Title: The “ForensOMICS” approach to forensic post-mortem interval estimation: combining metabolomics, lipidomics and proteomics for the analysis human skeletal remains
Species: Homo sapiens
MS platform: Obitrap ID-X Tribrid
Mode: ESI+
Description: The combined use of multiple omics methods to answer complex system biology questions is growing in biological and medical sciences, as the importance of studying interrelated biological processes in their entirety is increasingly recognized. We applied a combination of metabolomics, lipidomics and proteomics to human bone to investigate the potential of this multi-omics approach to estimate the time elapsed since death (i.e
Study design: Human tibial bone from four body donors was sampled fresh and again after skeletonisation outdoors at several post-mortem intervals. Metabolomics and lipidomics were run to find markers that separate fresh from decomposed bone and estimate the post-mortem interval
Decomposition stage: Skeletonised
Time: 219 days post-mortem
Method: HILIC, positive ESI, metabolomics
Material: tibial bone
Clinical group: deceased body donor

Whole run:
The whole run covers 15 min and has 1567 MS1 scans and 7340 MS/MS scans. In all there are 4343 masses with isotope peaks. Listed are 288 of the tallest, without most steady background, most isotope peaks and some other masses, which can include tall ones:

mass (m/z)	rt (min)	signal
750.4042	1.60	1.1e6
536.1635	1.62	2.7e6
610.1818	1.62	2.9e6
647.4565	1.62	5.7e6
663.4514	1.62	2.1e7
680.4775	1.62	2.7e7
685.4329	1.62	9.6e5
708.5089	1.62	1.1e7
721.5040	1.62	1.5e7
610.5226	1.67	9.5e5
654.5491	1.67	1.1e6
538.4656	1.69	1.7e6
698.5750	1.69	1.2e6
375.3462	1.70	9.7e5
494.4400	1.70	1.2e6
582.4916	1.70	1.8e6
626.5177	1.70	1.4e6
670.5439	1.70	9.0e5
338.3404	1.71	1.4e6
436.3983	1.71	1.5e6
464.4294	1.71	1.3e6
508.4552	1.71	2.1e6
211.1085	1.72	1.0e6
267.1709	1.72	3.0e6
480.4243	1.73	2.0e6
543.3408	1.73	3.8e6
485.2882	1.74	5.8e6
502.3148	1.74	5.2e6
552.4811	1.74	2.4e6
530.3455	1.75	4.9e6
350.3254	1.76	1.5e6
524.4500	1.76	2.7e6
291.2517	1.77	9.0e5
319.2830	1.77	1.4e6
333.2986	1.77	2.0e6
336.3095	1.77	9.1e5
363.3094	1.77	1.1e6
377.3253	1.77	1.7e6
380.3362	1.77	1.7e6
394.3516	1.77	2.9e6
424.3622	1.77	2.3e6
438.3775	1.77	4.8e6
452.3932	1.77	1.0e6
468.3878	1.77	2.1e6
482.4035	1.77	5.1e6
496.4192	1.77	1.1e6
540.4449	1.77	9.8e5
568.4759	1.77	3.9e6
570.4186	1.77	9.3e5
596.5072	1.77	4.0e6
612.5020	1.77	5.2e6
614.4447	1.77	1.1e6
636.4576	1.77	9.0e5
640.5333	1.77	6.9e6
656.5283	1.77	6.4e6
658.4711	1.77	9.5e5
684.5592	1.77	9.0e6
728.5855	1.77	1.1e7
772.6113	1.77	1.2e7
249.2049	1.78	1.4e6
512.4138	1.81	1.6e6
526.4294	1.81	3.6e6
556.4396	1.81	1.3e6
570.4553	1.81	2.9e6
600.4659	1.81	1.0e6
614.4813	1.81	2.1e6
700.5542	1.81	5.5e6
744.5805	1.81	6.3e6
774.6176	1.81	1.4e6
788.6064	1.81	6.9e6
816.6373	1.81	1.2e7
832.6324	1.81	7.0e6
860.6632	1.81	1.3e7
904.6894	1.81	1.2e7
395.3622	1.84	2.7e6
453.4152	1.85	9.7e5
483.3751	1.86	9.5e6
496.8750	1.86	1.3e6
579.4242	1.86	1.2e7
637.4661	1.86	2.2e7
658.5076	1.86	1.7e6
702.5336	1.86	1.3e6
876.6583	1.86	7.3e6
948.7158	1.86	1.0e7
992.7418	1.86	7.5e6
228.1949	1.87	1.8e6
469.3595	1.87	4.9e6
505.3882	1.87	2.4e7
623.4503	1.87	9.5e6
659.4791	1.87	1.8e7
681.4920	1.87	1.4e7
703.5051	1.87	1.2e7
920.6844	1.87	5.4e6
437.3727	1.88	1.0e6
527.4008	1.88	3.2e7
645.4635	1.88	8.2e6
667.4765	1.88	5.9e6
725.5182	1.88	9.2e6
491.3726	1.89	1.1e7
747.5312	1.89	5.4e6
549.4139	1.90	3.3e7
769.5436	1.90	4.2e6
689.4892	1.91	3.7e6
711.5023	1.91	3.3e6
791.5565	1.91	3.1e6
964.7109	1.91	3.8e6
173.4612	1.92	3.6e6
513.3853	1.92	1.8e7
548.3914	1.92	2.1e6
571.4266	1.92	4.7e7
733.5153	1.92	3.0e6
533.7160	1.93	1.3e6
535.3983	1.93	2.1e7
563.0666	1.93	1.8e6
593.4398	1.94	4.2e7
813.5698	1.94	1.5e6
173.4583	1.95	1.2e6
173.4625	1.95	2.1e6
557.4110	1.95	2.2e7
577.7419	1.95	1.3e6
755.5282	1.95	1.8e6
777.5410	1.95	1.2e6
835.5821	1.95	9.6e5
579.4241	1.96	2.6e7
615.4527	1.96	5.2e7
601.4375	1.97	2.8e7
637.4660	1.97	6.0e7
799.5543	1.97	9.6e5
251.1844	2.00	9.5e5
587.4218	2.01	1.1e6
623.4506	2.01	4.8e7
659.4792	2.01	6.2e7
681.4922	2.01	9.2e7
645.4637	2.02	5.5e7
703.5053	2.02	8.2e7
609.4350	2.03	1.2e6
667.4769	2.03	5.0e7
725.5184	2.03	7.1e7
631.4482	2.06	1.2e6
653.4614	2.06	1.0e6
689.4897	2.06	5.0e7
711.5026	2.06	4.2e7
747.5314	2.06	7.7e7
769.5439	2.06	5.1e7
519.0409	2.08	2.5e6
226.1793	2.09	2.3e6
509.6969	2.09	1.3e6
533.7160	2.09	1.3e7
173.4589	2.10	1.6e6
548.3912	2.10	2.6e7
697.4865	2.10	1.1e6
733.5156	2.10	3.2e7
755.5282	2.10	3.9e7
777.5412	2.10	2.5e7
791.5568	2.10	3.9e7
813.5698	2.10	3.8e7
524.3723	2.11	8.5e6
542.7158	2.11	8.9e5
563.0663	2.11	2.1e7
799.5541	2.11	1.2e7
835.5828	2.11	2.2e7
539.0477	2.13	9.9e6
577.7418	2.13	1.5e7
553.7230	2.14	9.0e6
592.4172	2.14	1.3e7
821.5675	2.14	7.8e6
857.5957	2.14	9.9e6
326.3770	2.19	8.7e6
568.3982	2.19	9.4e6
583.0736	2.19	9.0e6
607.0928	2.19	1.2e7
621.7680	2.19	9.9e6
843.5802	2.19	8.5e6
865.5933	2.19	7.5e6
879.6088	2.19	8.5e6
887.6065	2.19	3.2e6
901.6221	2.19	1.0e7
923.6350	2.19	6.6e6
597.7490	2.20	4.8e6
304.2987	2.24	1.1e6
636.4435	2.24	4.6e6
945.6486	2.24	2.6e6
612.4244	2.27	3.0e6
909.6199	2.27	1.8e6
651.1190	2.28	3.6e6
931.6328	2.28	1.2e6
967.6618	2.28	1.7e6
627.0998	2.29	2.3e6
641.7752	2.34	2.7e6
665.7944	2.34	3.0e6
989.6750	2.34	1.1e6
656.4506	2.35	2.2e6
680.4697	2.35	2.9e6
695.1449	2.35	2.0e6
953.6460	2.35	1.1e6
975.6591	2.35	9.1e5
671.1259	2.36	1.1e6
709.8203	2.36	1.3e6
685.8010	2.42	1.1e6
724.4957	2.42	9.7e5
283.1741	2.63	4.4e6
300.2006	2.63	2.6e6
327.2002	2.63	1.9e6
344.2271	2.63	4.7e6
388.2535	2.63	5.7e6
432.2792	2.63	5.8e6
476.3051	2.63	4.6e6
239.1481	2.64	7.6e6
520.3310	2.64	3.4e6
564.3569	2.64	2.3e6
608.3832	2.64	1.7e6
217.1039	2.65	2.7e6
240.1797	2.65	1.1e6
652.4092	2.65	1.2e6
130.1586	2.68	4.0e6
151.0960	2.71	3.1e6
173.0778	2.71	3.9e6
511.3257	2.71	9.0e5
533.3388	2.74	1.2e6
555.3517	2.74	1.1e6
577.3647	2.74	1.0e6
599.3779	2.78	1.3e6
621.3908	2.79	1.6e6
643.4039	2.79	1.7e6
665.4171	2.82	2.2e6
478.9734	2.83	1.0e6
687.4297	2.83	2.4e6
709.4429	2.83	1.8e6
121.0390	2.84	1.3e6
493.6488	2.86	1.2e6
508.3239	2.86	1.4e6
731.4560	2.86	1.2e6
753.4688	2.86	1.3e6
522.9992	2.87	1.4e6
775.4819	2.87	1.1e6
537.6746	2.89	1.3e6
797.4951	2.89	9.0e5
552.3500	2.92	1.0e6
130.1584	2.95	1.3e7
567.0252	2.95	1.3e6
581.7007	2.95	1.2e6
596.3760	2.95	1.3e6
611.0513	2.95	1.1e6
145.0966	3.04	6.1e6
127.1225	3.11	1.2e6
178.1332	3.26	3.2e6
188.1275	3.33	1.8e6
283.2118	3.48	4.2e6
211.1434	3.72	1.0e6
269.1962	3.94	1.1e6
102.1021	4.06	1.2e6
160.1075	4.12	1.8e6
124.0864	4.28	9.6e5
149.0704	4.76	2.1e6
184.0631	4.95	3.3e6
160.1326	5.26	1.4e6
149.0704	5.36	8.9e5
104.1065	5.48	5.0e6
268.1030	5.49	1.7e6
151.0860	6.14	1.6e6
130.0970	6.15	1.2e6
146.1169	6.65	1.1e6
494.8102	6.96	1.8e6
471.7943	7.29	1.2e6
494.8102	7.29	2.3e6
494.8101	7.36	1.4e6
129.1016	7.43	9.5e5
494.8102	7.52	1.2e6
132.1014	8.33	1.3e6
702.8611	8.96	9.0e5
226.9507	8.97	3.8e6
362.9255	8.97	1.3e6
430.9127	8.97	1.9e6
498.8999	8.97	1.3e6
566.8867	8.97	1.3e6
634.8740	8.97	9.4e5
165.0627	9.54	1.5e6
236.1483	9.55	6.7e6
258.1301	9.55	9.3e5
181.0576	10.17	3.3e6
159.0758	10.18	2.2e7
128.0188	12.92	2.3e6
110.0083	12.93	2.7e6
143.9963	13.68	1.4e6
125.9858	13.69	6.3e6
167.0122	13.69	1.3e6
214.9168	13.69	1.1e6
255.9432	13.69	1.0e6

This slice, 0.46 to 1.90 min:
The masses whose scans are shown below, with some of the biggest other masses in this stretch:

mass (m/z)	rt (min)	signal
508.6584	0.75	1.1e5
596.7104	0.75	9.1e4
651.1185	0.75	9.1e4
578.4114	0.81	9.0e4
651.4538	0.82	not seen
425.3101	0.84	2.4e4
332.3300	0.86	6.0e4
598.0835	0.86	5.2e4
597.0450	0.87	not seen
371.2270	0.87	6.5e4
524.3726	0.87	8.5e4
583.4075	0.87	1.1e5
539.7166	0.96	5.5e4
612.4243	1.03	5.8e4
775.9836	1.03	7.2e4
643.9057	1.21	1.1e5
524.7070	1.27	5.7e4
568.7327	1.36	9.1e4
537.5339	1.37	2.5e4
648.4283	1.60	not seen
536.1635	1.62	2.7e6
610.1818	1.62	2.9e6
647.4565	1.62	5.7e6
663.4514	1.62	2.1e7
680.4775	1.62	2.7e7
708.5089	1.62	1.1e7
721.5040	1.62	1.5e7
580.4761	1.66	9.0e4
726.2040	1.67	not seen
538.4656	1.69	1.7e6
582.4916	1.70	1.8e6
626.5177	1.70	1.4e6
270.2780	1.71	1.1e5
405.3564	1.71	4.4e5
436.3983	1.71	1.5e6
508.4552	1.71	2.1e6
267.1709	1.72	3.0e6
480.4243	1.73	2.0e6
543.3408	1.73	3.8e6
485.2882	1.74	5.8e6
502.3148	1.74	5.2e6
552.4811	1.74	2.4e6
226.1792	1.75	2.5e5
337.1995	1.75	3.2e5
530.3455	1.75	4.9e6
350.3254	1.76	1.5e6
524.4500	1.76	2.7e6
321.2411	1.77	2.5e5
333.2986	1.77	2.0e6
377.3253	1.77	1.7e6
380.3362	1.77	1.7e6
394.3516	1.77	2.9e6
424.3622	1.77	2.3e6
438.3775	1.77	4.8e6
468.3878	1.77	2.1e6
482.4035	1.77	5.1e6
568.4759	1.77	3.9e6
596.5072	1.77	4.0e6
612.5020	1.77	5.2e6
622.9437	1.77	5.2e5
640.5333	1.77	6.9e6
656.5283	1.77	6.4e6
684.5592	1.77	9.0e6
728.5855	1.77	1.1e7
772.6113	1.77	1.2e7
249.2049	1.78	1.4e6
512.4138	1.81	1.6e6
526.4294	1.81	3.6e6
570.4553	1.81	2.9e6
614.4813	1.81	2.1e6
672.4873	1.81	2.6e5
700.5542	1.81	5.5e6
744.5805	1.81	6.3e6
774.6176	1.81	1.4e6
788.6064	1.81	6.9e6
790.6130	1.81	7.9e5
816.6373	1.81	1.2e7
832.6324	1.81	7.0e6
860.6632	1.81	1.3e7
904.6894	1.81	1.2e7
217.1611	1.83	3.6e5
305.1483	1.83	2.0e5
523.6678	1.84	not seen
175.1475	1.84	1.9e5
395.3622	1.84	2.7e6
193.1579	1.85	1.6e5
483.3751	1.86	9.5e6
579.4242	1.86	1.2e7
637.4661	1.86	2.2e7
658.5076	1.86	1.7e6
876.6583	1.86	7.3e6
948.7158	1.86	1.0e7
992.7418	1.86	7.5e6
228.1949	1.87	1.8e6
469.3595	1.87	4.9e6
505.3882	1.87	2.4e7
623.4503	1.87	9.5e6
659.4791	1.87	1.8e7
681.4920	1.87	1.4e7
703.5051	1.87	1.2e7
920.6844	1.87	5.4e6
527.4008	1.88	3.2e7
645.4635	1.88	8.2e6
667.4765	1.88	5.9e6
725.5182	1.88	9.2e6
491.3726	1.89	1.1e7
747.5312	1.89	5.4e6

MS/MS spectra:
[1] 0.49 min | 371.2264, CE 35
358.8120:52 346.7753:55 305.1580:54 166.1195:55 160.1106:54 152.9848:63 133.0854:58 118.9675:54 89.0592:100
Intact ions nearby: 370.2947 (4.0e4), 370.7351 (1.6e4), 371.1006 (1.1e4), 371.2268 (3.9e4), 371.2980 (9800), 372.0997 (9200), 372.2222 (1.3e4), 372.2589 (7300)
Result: Ion formula probably C16H35O9+. Some main peaks are unassigned, so the spectrum may be mixed.

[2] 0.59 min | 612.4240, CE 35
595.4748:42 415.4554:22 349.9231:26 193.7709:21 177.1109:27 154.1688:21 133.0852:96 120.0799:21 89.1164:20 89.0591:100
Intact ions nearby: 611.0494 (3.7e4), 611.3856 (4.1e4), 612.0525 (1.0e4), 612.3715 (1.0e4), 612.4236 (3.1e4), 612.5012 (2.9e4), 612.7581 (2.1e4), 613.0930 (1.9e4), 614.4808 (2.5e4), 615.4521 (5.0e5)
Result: No confident match or formula. The spectrum may be mixed.

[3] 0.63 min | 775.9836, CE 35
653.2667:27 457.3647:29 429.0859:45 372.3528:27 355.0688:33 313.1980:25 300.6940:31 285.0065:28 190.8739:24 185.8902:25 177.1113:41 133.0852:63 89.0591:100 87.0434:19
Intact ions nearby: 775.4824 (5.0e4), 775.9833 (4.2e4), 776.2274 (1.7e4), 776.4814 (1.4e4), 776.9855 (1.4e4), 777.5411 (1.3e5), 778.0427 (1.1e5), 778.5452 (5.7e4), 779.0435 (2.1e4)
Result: Unknown. The spectrum may be mixed.

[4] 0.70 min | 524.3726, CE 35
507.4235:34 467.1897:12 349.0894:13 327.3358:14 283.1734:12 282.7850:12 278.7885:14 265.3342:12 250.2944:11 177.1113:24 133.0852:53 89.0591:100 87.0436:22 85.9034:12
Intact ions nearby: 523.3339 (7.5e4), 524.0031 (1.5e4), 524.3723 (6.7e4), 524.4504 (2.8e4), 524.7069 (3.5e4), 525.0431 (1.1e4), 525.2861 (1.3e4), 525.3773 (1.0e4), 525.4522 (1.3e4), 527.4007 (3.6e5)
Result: Unassigned. The spectrum may be mixed.

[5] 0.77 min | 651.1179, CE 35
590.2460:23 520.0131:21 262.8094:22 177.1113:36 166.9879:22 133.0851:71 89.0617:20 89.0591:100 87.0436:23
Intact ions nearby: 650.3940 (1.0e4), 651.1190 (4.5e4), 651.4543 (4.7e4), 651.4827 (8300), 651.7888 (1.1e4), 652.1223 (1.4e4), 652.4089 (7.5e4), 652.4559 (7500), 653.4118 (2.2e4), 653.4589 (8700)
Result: Ranked ion formulas (unconfirmed): C20H33N2O18P2+ 0.17. The spectrum may be mixed.

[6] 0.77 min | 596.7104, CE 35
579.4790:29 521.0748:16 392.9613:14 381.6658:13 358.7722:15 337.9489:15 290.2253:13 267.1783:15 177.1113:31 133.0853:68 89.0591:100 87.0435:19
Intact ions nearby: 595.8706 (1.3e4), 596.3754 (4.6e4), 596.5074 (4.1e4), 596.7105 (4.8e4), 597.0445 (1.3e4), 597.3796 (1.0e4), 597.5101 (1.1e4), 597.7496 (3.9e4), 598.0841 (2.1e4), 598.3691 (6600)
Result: Not annotated. The spectrum may be mixed.

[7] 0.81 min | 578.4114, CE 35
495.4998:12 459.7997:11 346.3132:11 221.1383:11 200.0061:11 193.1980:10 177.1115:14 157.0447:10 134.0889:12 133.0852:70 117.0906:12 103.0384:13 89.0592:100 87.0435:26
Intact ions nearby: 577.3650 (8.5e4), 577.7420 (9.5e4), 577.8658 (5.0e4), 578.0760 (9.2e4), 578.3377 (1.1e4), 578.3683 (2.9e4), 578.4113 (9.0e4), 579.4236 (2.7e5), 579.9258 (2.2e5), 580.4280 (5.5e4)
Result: No confident match or formula. The spectrum may be mixed.

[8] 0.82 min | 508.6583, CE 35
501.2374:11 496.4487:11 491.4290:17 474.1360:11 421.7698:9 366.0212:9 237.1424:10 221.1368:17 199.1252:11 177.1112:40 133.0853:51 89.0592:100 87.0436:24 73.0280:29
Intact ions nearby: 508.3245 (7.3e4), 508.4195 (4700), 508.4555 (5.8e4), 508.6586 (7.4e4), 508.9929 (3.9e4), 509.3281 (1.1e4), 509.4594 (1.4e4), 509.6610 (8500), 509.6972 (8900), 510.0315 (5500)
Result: No confident match or formula. The spectrum may be mixed.

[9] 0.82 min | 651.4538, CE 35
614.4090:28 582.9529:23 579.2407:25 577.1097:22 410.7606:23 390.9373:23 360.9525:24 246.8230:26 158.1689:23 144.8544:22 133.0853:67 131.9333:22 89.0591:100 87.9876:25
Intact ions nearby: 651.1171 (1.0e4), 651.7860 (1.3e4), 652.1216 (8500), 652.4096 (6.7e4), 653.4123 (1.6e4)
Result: Not annotated.

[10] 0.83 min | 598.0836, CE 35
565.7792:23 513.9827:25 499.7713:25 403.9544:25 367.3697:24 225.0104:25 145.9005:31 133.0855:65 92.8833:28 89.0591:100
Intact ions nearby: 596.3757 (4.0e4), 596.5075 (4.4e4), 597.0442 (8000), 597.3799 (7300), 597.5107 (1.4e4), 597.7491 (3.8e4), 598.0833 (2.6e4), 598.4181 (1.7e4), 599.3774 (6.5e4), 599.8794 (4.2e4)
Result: Unknown. The spectrum may be mixed.

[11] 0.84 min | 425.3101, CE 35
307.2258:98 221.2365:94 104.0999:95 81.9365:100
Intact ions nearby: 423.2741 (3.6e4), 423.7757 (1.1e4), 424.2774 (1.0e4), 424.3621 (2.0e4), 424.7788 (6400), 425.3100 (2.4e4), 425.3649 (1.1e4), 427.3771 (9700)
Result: Ion formula probably C21H45O8+. This scan alone may not settle the call. Some main peaks are unassigned, so the spectrum may be mixed.

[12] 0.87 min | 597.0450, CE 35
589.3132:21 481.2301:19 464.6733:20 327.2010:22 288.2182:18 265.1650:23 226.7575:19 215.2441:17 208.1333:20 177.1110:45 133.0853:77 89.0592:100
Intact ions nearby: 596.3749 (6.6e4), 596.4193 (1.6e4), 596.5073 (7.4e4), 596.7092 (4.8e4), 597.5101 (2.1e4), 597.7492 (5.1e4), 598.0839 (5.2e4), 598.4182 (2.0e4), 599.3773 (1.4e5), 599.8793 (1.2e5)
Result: No annotation.

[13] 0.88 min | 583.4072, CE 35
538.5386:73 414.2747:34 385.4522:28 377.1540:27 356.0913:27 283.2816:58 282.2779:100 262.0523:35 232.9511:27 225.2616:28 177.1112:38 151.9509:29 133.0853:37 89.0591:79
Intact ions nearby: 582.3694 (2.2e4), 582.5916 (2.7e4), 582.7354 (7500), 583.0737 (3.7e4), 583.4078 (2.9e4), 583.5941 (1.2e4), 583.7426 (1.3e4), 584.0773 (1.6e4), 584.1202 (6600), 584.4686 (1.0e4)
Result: No annotation. The spectrum may be mixed.

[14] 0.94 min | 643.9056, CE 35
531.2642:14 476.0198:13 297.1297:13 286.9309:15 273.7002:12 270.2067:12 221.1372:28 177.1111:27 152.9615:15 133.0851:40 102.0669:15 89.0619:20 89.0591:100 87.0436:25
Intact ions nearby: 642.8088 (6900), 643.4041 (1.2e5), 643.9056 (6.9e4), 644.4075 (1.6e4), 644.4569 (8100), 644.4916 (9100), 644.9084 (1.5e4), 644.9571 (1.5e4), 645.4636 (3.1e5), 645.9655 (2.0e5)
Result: No confident match or formula. The spectrum may be mixed.

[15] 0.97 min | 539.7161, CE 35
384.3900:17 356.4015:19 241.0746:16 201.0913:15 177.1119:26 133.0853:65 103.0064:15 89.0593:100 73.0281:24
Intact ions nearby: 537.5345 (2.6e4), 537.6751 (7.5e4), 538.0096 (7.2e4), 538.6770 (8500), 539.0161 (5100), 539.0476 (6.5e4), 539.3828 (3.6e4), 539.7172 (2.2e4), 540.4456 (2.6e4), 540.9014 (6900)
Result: No confident match or formula. The spectrum may be mixed.

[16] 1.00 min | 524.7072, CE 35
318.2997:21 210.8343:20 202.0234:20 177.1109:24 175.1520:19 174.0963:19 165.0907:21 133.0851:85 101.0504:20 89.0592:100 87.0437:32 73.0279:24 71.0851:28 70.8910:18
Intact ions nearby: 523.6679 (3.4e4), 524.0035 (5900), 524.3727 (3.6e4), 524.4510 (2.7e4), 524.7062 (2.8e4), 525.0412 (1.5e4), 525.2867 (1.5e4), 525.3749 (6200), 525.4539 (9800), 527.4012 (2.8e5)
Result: Unassigned. The spectrum may be mixed.

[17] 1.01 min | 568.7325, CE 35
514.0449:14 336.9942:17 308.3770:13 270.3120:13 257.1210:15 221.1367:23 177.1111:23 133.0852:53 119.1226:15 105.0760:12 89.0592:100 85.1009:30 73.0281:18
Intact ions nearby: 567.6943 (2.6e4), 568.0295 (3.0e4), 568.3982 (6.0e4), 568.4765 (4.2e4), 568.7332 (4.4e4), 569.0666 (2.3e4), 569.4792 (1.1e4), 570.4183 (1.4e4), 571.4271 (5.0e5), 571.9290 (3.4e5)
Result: Not annotated. The spectrum may be mixed.

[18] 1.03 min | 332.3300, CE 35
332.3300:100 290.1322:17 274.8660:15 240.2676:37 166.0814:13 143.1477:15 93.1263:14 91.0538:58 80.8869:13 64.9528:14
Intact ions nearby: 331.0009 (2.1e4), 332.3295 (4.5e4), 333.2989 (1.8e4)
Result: [M]+ of C23H42N; a weak lead is Benzyl-dimethyl-tetradecylammonium, CCCCCCCCCCCCCC[N+](C)(C)Cc1ccccc1 or something close to it.

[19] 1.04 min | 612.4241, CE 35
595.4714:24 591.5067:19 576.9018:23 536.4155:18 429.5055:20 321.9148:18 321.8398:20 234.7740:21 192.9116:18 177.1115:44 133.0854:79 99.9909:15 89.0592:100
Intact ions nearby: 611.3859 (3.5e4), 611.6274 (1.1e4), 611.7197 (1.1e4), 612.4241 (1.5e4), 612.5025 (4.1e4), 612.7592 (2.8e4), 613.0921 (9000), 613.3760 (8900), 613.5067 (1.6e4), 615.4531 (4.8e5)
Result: Unassigned. The spectrum may be mixed.

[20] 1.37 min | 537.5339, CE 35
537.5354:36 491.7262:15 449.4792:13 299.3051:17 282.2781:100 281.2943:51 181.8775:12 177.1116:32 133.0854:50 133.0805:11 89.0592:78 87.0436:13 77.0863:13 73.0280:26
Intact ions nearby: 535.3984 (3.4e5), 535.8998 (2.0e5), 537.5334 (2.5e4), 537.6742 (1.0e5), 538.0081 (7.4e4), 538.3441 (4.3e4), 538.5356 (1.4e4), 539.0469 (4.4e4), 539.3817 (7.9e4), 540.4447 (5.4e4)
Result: Ion C34H69N2O2+, likely [M+H]+ of C34H68N2O2; structure open. Estimated probability 0.90.
Assigned peaks:
537.5354 C34H69N2O2+ precursor
449.4792 C30H61N2+ (C4H8O2 lost)
299.3051 C18H39N2O+
282.2781 C18H36NO+
281.2943 C18H37N2+
87.0436 C4H7O2+
73.0280 C3H5O2+
Chance of each structure for C34H68N2O2 [M+H]+:
N-[2-(hexadecanoylamino)ethyl]hexadecanamide, CCCCCCCCCCCCCCCC(=O)NCCNC(=O)CCCCCCCCCCCCCCC (37%)
2-hexyl-N-[2-(2-hexyldecanoylamino)ethyl]decanamide, CCCCCCCCC(CCCCCC)C(=O)NCCNC(=O)C(CCCCCC)CCCCCCCC (5%)
not listed (58%)

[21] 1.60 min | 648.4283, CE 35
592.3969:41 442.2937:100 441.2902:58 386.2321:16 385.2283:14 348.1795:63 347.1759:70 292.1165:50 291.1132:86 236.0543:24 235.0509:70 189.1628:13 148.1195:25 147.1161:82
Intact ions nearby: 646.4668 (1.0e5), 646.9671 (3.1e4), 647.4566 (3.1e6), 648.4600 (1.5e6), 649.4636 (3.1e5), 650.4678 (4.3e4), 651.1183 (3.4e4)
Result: Not annotated.

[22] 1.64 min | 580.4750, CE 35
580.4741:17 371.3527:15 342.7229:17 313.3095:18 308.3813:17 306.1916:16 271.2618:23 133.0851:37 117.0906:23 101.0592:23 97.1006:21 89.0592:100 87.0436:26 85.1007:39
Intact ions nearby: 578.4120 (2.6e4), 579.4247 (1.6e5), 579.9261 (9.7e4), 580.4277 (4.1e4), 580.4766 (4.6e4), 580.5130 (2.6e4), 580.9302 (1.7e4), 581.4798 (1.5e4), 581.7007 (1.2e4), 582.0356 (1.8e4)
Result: The ion is C31H66NO8+. Estimated probability 0.91.
Assigned peaks:
580.4741 C31H66NO8+ precursor
271.2618 C17H35O2+
117.0906 C6H13O2+
101.0592 C5H9O2+
97.1006 C7H13+
87.0436 C4H7O2+
85.1007 C6H13+

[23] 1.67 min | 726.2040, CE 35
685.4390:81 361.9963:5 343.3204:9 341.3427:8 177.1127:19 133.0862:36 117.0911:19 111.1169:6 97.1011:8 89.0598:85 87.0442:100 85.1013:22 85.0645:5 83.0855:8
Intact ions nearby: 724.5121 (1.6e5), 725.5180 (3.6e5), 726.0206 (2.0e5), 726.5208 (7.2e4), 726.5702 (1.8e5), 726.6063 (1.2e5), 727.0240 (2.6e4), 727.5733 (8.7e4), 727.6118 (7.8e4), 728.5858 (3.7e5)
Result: Unassigned.

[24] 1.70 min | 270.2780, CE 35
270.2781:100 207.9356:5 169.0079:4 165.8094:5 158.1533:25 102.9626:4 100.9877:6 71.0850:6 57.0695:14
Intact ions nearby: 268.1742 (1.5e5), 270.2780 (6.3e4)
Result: Ion C17H36NO+, likely [M+H]+ of C17H35NO; structure open. Estimated probability 0.93.
Assigned peaks:
270.2781 C17H36NO+ precursor
158.1533 C9H20NO+
71.0850 C5H11+
57.0695 C4H9+
Chance of each structure for C17H35NO [M+H]+:
N,N-bis(2-ethylhexyl)formamide, CCCCC(CC)CN(C=O)CC(CC)CCCC (28%)
N,N-dioctylformamide, CCCCCCCCN(C=O)CCCCCCCC (6%)
N-octylnonanamide, CCCCCCCCNC(=O)CCCCCCCC (4%)
not listed (62%)

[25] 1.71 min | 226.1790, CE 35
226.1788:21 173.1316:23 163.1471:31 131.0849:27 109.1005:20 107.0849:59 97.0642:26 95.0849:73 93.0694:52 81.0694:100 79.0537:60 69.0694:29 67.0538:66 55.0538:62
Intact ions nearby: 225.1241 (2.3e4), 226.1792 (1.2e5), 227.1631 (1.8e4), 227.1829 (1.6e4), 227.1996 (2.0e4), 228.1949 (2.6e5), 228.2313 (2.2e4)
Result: The ion is C13H24NO2+. Estimated probability 1.00.
Assigned peaks:
226.1788 C13H24NO2+ precursor
173.1316 C13H17+ (2 H2O + NH3 lost)
163.1471 C12H19+ (CH5NO2 lost)
131.0849 C10H11+
109.1005 C8H13+
107.0849 C8H11+
97.0642 C6H9O+
95.0849 C7H11+
93.0694 C7H9+
81.0694 C6H9+
79.0537 C6H7+
69.0694 C5H9+
67.0538 C5H7+
55.0538 C4H7+

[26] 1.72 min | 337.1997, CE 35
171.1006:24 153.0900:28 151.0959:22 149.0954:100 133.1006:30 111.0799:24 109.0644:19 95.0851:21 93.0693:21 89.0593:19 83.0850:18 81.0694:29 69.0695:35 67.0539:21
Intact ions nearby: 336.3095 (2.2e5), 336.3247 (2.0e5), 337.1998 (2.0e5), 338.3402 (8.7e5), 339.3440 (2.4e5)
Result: Ion C19H29O5+, likely [M+H]+ of C19H28O5; structure open. Estimated probability 0.88.
Assigned peaks:
171.1006 C9H15O3+
153.0900 C9H13O2+
151.0959 C6H15O4+
149.0954 C10H13O+
133.1006 C10H13+
111.0799 C7H11O+
109.0644 C7H9O+
95.0851 C7H11+
93.0693 C7H9+
83.0850 C6H11+
81.0694 C6H9+
69.0695 C5H9+
67.0539 C5H7+

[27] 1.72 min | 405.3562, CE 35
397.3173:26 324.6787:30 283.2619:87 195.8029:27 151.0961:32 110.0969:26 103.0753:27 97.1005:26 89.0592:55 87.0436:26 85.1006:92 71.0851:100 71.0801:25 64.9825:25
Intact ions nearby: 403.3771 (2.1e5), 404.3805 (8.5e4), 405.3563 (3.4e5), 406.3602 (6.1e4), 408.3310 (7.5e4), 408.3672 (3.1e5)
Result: No confident match or formula.

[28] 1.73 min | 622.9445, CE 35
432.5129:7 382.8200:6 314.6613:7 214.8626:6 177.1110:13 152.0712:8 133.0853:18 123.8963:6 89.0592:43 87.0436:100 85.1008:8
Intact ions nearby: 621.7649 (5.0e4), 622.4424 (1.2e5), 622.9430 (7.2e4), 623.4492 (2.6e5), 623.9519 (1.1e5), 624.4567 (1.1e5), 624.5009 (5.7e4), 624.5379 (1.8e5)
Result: Not annotated. The spectrum may be mixed.

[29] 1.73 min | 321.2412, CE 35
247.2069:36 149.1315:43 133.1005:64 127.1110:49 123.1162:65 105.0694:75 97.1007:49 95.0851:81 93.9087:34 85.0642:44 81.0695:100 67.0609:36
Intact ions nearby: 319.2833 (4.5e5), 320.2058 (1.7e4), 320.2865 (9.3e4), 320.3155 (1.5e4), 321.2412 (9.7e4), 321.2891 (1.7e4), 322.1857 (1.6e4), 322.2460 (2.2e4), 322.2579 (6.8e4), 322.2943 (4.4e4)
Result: The ion is C20H33O3+. Estimated probability 0.99.
Assigned peaks:
149.1315 C11H17+
133.1005 C10H13+
127.1110 C8H15O+
123.1162 C9H15+
105.0694 C8H9+
97.1007 C7H13+
95.0851 C7H11+
85.0642 C5H9O+
81.0695 C6H9+

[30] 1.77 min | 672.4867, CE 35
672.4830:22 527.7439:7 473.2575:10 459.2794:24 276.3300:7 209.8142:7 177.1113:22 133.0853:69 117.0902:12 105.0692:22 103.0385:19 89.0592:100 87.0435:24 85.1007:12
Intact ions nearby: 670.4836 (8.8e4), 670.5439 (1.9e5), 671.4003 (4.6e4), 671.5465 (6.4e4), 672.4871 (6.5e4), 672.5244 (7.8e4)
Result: Ion C33H70NO12+, likely [M+NH4]+ of C33H66O12; structure open. Estimated probability 0.95.
Assigned peaks:
672.4830 C33H70NO12+ precursor
473.2575 C20H41O12+
177.1113 C8H17O4+
133.0853 C6H13O3+
117.0902 C6H13O2+
105.0692 C8H9+
103.0385 C4H7O3+
89.0592 C4H9O2+
87.0435 C4H7O2+
85.1007 C6H13+
Chance of each structure for C33H66O12 [M+NH4]+:
CCCCCCCCCCCCC(=O)OCCOCCOCCOCCOCCOCCOCCOCCOCCOCCO (in silico) (9%)
CCCCCCCCCCCCCOC(=O)COCCOCCOCCOCCOCCOCCOCCOCCOCCO (in silico) (4%)
not listed (87%)

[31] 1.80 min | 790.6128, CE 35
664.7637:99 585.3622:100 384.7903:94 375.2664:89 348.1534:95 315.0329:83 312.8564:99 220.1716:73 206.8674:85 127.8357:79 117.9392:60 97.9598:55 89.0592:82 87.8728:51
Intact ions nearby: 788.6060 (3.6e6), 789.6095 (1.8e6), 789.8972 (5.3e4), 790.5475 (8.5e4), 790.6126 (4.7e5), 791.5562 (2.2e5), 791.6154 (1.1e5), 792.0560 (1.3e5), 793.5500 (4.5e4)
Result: Ion formula probably C40H86NO13+. What was isolated is the M+2 isotope of that ion.

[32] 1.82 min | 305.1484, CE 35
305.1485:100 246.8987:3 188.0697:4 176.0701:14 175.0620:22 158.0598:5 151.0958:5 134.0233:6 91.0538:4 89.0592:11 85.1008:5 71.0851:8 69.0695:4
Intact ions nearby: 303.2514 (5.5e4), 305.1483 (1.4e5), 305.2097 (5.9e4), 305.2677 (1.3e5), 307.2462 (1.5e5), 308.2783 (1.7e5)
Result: Ion formula probably C16H21N2O4+. Estimated probability 0.64. The spectrum may be mixed.
Assigned peaks:
305.1485 C16H21N2O4+ precursor
188.0697 C11H10NO2+
176.0701 C10H10NO2+
175.0620 C10H9NO2+•
158.0598 C10H8NO+
151.0958 C6H15O4+
134.0233 C7H4NO2+
91.0538 C7H7+
85.1008 C6H13+
71.0851 C5H11+
69.0695 C5H9+

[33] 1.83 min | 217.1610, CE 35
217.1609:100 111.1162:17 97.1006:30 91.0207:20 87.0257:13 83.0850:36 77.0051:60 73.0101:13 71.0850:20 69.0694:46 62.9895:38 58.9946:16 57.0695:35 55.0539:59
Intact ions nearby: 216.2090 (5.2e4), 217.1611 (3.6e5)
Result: Ion C12H25OS+, likely [M+H]+ of C12H24OS; structure open. Estimated probability 0.91.
Assigned peaks:
217.1609 C12H25OS+ precursor
111.1162 C8H15+
97.1006 C7H13+
91.0207 C3H7OS+
87.0257 C4H7S+
83.0850 C6H11+
77.0051 C2H5OS+
73.0101 C3H5S+
71.0850 C5H11+
69.0694 C5H9+
62.9895 CH3OS+
58.9946 C2H3S+
57.0695 C4H9+
55.0539 C4H7+
Chance of each structure for C12H24OS [M+H]+:
CCCCCCCCCCCC=S=O (in silico) (10%)
not listed (90%)

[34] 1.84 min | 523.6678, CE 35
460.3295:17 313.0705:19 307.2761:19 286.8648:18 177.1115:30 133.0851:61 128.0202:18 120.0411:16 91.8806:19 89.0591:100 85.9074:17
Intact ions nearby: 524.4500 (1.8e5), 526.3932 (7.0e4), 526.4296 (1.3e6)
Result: Unassigned.

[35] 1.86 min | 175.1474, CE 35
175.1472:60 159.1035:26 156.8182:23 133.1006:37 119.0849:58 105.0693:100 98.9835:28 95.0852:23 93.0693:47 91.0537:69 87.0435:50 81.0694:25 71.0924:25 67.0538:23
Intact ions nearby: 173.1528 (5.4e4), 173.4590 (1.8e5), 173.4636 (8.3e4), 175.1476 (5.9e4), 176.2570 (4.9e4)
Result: The ion is C13H19+. Estimated probability 0.97.
Assigned peaks:
175.1472 C13H19+ precursor
133.1006 C10H13+ (C3H6 lost)
119.0849 C9H11+ (C4H8 lost)
105.0693 C8H9+ (C5H10 lost)
95.0852 C7H11+ (C6H8 lost)
93.0693 C7H9+ (C6H10 lost)
91.0537 C7H7+ (C6H12 lost)
81.0694 C6H9+ (C7H10 lost)
67.0538 C5H7+

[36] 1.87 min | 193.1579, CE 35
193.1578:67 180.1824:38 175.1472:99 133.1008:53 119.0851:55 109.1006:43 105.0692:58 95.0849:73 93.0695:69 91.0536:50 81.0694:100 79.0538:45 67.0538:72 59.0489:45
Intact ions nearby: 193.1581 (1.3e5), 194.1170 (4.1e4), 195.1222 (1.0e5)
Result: Ion C13H21O+, likely [M+H]+ of C13H20O; structure open. Estimated probability 0.89.
Assigned peaks:
193.1578 C13H21O+ precursor
175.1472 C13H19+ (H2O lost)
133.1008 C10H13+ (C3H8O lost)
119.0851 C9H11+ (C4H10O lost)
109.1006 C8H13+ (C5H8O lost)
105.0692 C8H9+ (C5H12O lost)
95.0849 C7H11+ (C6H10O lost)
93.0695 C7H9+
91.0536 C7H7+
81.0694 C6H9+
79.0538 C6H7+
67.0538 C5H7+
59.0489 C3H7O+

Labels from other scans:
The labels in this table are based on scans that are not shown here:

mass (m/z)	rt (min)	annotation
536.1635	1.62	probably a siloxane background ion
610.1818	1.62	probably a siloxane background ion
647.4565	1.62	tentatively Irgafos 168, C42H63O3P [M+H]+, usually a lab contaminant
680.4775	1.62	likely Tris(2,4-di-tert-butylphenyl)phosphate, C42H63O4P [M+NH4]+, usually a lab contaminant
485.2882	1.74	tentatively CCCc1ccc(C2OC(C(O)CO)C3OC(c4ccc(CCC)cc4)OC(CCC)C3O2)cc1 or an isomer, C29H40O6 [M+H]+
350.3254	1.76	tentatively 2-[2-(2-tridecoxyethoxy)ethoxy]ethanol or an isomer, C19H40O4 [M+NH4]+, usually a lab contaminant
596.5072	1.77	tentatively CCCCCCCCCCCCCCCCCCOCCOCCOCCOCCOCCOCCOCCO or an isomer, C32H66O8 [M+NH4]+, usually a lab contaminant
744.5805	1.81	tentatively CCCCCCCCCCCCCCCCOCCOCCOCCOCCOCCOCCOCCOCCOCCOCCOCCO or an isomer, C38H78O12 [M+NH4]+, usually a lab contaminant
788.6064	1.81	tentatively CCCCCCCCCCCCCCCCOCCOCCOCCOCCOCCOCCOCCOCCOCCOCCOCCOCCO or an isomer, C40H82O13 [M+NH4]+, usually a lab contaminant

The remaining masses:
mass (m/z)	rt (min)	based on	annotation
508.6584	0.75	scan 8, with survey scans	probably an isotope peak of 508.3239
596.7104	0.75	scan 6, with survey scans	probably an isotope peak of 596.3755
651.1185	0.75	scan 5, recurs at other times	unassigned (perhaps background, or a peak's tail)
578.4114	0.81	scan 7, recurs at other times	unassigned (perhaps background, or a peak's tail)
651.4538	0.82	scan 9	unassigned
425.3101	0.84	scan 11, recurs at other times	tentatively C21H45O8+ (the spectrum may be mixed) (perhaps background, or a peak's tail)
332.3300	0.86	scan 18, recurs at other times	tentatively Benzyl-dimethyl-tetradecylammonium or an isomer, C23H42N [M]+, usually a lab contaminant (perhaps background, or a peak's tail)
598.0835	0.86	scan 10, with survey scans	probably an isotope peak of 597.7491
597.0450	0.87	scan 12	unassigned
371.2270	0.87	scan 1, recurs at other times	tentatively C16H35O9+ (the spectrum may be mixed) (perhaps background, or a peak's tail)
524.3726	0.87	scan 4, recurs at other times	unassigned (perhaps background, or a peak's tail)
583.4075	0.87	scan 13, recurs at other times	unassigned (perhaps background, or a peak's tail)
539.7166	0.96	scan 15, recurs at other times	unassigned (perhaps background, or a peak's tail)
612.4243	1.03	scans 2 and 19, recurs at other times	unassigned (perhaps background, or a peak's tail)
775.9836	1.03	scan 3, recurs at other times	unassigned (perhaps background, or a peak's tail)
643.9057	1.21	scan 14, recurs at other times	unassigned (perhaps background, or a peak's tail)
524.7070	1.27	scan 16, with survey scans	probably an isotope peak of 524.3725
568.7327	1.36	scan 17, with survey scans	probably an isotope peak of 568.3981
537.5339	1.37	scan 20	probably C34H68N2O2 [M+H]+
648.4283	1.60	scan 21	unassigned
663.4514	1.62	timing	probably [M+H]+ of the molecule that gives 680.4775 (likely Tris(2,4-di-tert-butylphenyl)phosphate), usually a lab contaminant
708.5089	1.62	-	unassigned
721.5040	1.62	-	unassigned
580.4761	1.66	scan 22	C31H66NO8+
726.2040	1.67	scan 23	unassigned
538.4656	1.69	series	probably an ethoxylated polymer, one of a series with steps of C2H4O
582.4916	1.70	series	probably an ethoxylated polymer, one of a series with steps of C2H4O
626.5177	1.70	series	probably an ethoxylated polymer, one of a series with steps of C2H4O
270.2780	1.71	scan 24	probably C17H35NO [M+H]+
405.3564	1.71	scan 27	unassigned
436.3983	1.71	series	probably an ethoxylated polymer, one of a series with steps of C2H4O
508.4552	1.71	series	probably an ethoxylated polymer, one of a series with steps of C2H4O
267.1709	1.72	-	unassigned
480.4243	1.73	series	probably an ethoxylated polymer, one of a series with steps of C2H4O
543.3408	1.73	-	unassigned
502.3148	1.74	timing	probably [M+NH4]+ of the molecule that gives 485.2882 (C29H40O6)
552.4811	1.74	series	probably an ethoxylated polymer, one of a series with steps of C2H4O
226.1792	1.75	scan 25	C13H24NO2+
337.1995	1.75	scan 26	probably C19H28O5 [M+H]+
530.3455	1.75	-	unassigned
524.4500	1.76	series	probably an ethoxylated polymer, one of a series with steps of C2H4O
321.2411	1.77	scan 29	C20H33O3+
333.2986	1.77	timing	probably [M+H]+ of the molecule that gives 350.3254 (tentatively 2-[2-(2-tridecoxyethoxy)ethoxy]ethanol or an isomer), usually a lab contaminant
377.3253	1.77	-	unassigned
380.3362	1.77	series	probably an ethoxylated polymer, one of a series with steps of C2H4O
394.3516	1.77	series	probably an ethoxylated polymer, one of a series with steps of C2H4O
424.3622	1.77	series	probably an ethoxylated polymer, one of a series with steps of C2H4O
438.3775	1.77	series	probably an ethoxylated polymer, one of a series with steps of C2H4O
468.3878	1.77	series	probably an ethoxylated polymer, one of a series with steps of C2H4O
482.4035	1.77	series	probably an ethoxylated polymer, one of a series with steps of C2H4O
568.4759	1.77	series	probably an ethoxylated polymer, one of a series with steps of C2H4O
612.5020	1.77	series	probably an ethoxylated polymer, one of a series with steps of C2H4O
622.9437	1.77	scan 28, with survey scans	probably an isotope peak of 622.4418
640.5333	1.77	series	probably an ethoxylated polymer, one of a series with steps of C2H4O
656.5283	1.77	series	probably an ethoxylated polymer, one of a series with steps of C2H4O
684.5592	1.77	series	probably an ethoxylated polymer, one of a series with steps of C2H4O
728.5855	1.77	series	probably an ethoxylated polymer, one of a series with steps of C2H4O
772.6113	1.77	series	probably an ethoxylated polymer, one of a series with steps of C2H4O
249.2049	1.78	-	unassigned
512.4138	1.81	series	probably an ethoxylated polymer, one of a series with steps of C2H4O
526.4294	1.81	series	probably an ethoxylated polymer, one of a series with steps of C2H4O
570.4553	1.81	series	probably an ethoxylated polymer, one of a series with steps of C2H4O
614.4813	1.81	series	probably an ethoxylated polymer, one of a series with steps of C2H4O
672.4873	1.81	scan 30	probably C33H66O12 [M+NH4]+, in a PEG-type series, so probably a contaminant
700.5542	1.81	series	probably an ethoxylated polymer, one of a series with steps of C2H4O
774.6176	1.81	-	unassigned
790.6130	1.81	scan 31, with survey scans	probably an isotope peak of 788.6064
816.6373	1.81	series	probably an ethoxylated polymer, one of a series with steps of C2H4O
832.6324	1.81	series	probably an ethoxylated polymer, one of a series with steps of C2H4O
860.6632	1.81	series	probably an ethoxylated polymer, one of a series with steps of C2H4O
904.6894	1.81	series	probably an ethoxylated polymer, one of a series with steps of C2H4O
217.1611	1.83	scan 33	probably C12H24OS [M+H]+
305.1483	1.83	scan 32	tentatively C16H21N2O4+ (the spectrum may be mixed)
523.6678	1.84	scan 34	unassigned
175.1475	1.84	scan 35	C13H19+
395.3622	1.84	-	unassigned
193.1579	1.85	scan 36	probably C13H20O [M+H]+
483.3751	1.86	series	probably an ethoxylated polymer, one of a series with steps of C2H4O
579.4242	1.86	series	probably an ethoxylated polymer, one of a series with steps of C2H4O
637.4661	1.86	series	probably an ethoxylated polymer, one of a series with steps of C2H4O
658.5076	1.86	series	probably an ethoxylated polymer, one of a series with steps of C2H4O
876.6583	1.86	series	probably an ethoxylated polymer, one of a series with steps of C2H4O
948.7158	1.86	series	probably an ethoxylated polymer, one of a series with steps of C2H4O
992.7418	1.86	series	probably an ethoxylated polymer, one of a series with steps of C2H4O
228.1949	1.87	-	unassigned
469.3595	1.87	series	probably an ethoxylated polymer, one of a series with steps of C2H4O
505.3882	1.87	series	probably an ethoxylated polymer, one of a series with steps of C2H4O
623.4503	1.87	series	probably an ethoxylated polymer, one of a series with steps of C2H4O
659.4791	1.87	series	probably an ethoxylated polymer, one of a series with steps of C2H4O
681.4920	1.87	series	probably an ethoxylated polymer, one of a series with steps of C2H4O
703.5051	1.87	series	probably an ethoxylated polymer, one of a series with steps of C2H4O
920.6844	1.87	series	probably an ethoxylated polymer, one of a series with steps of C2H4O
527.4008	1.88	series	probably an ethoxylated polymer, one of a series with steps of C2H4O
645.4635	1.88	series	probably an ethoxylated polymer, one of a series with steps of C2H4O
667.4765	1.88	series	probably an ethoxylated polymer, one of a series with steps of C2H4O
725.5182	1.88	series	probably an ethoxylated polymer, one of a series with steps of C2H4O
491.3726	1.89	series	probably an ethoxylated polymer, one of a series with steps of C2H4O
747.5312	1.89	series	probably an ethoxylated polymer, one of a series with steps of C2H4O

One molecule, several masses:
- At 1.62 min, 2 masses probably come from one molecule, likely Tris(2,4-di-tert-butylphenyl)phosphate (C42H63O4P), usually a lab contaminant: 680.4775 [M+NH4]+ and 663.4514 [M+H]+.
- At 1.74 min, 2 masses probably come from one molecule, tentatively CCCc1ccc(C2OC(C(O)CO)C3OC(c4ccc(CCC)cc4)OC(CCC)C3O2)cc1 or an isomer (C29H40O6): 485.2882 [M+H]+ and 502.3148 [M+NH4]+.
- At 1.76 min, 2 masses probably come from one molecule, tentatively 2-[2-(2-tridecoxyethoxy)ethoxy]ethanol or an isomer (C19H40O4), usually a lab contaminant: 350.3254 [M+NH4]+ and 333.2986 [M+H]+.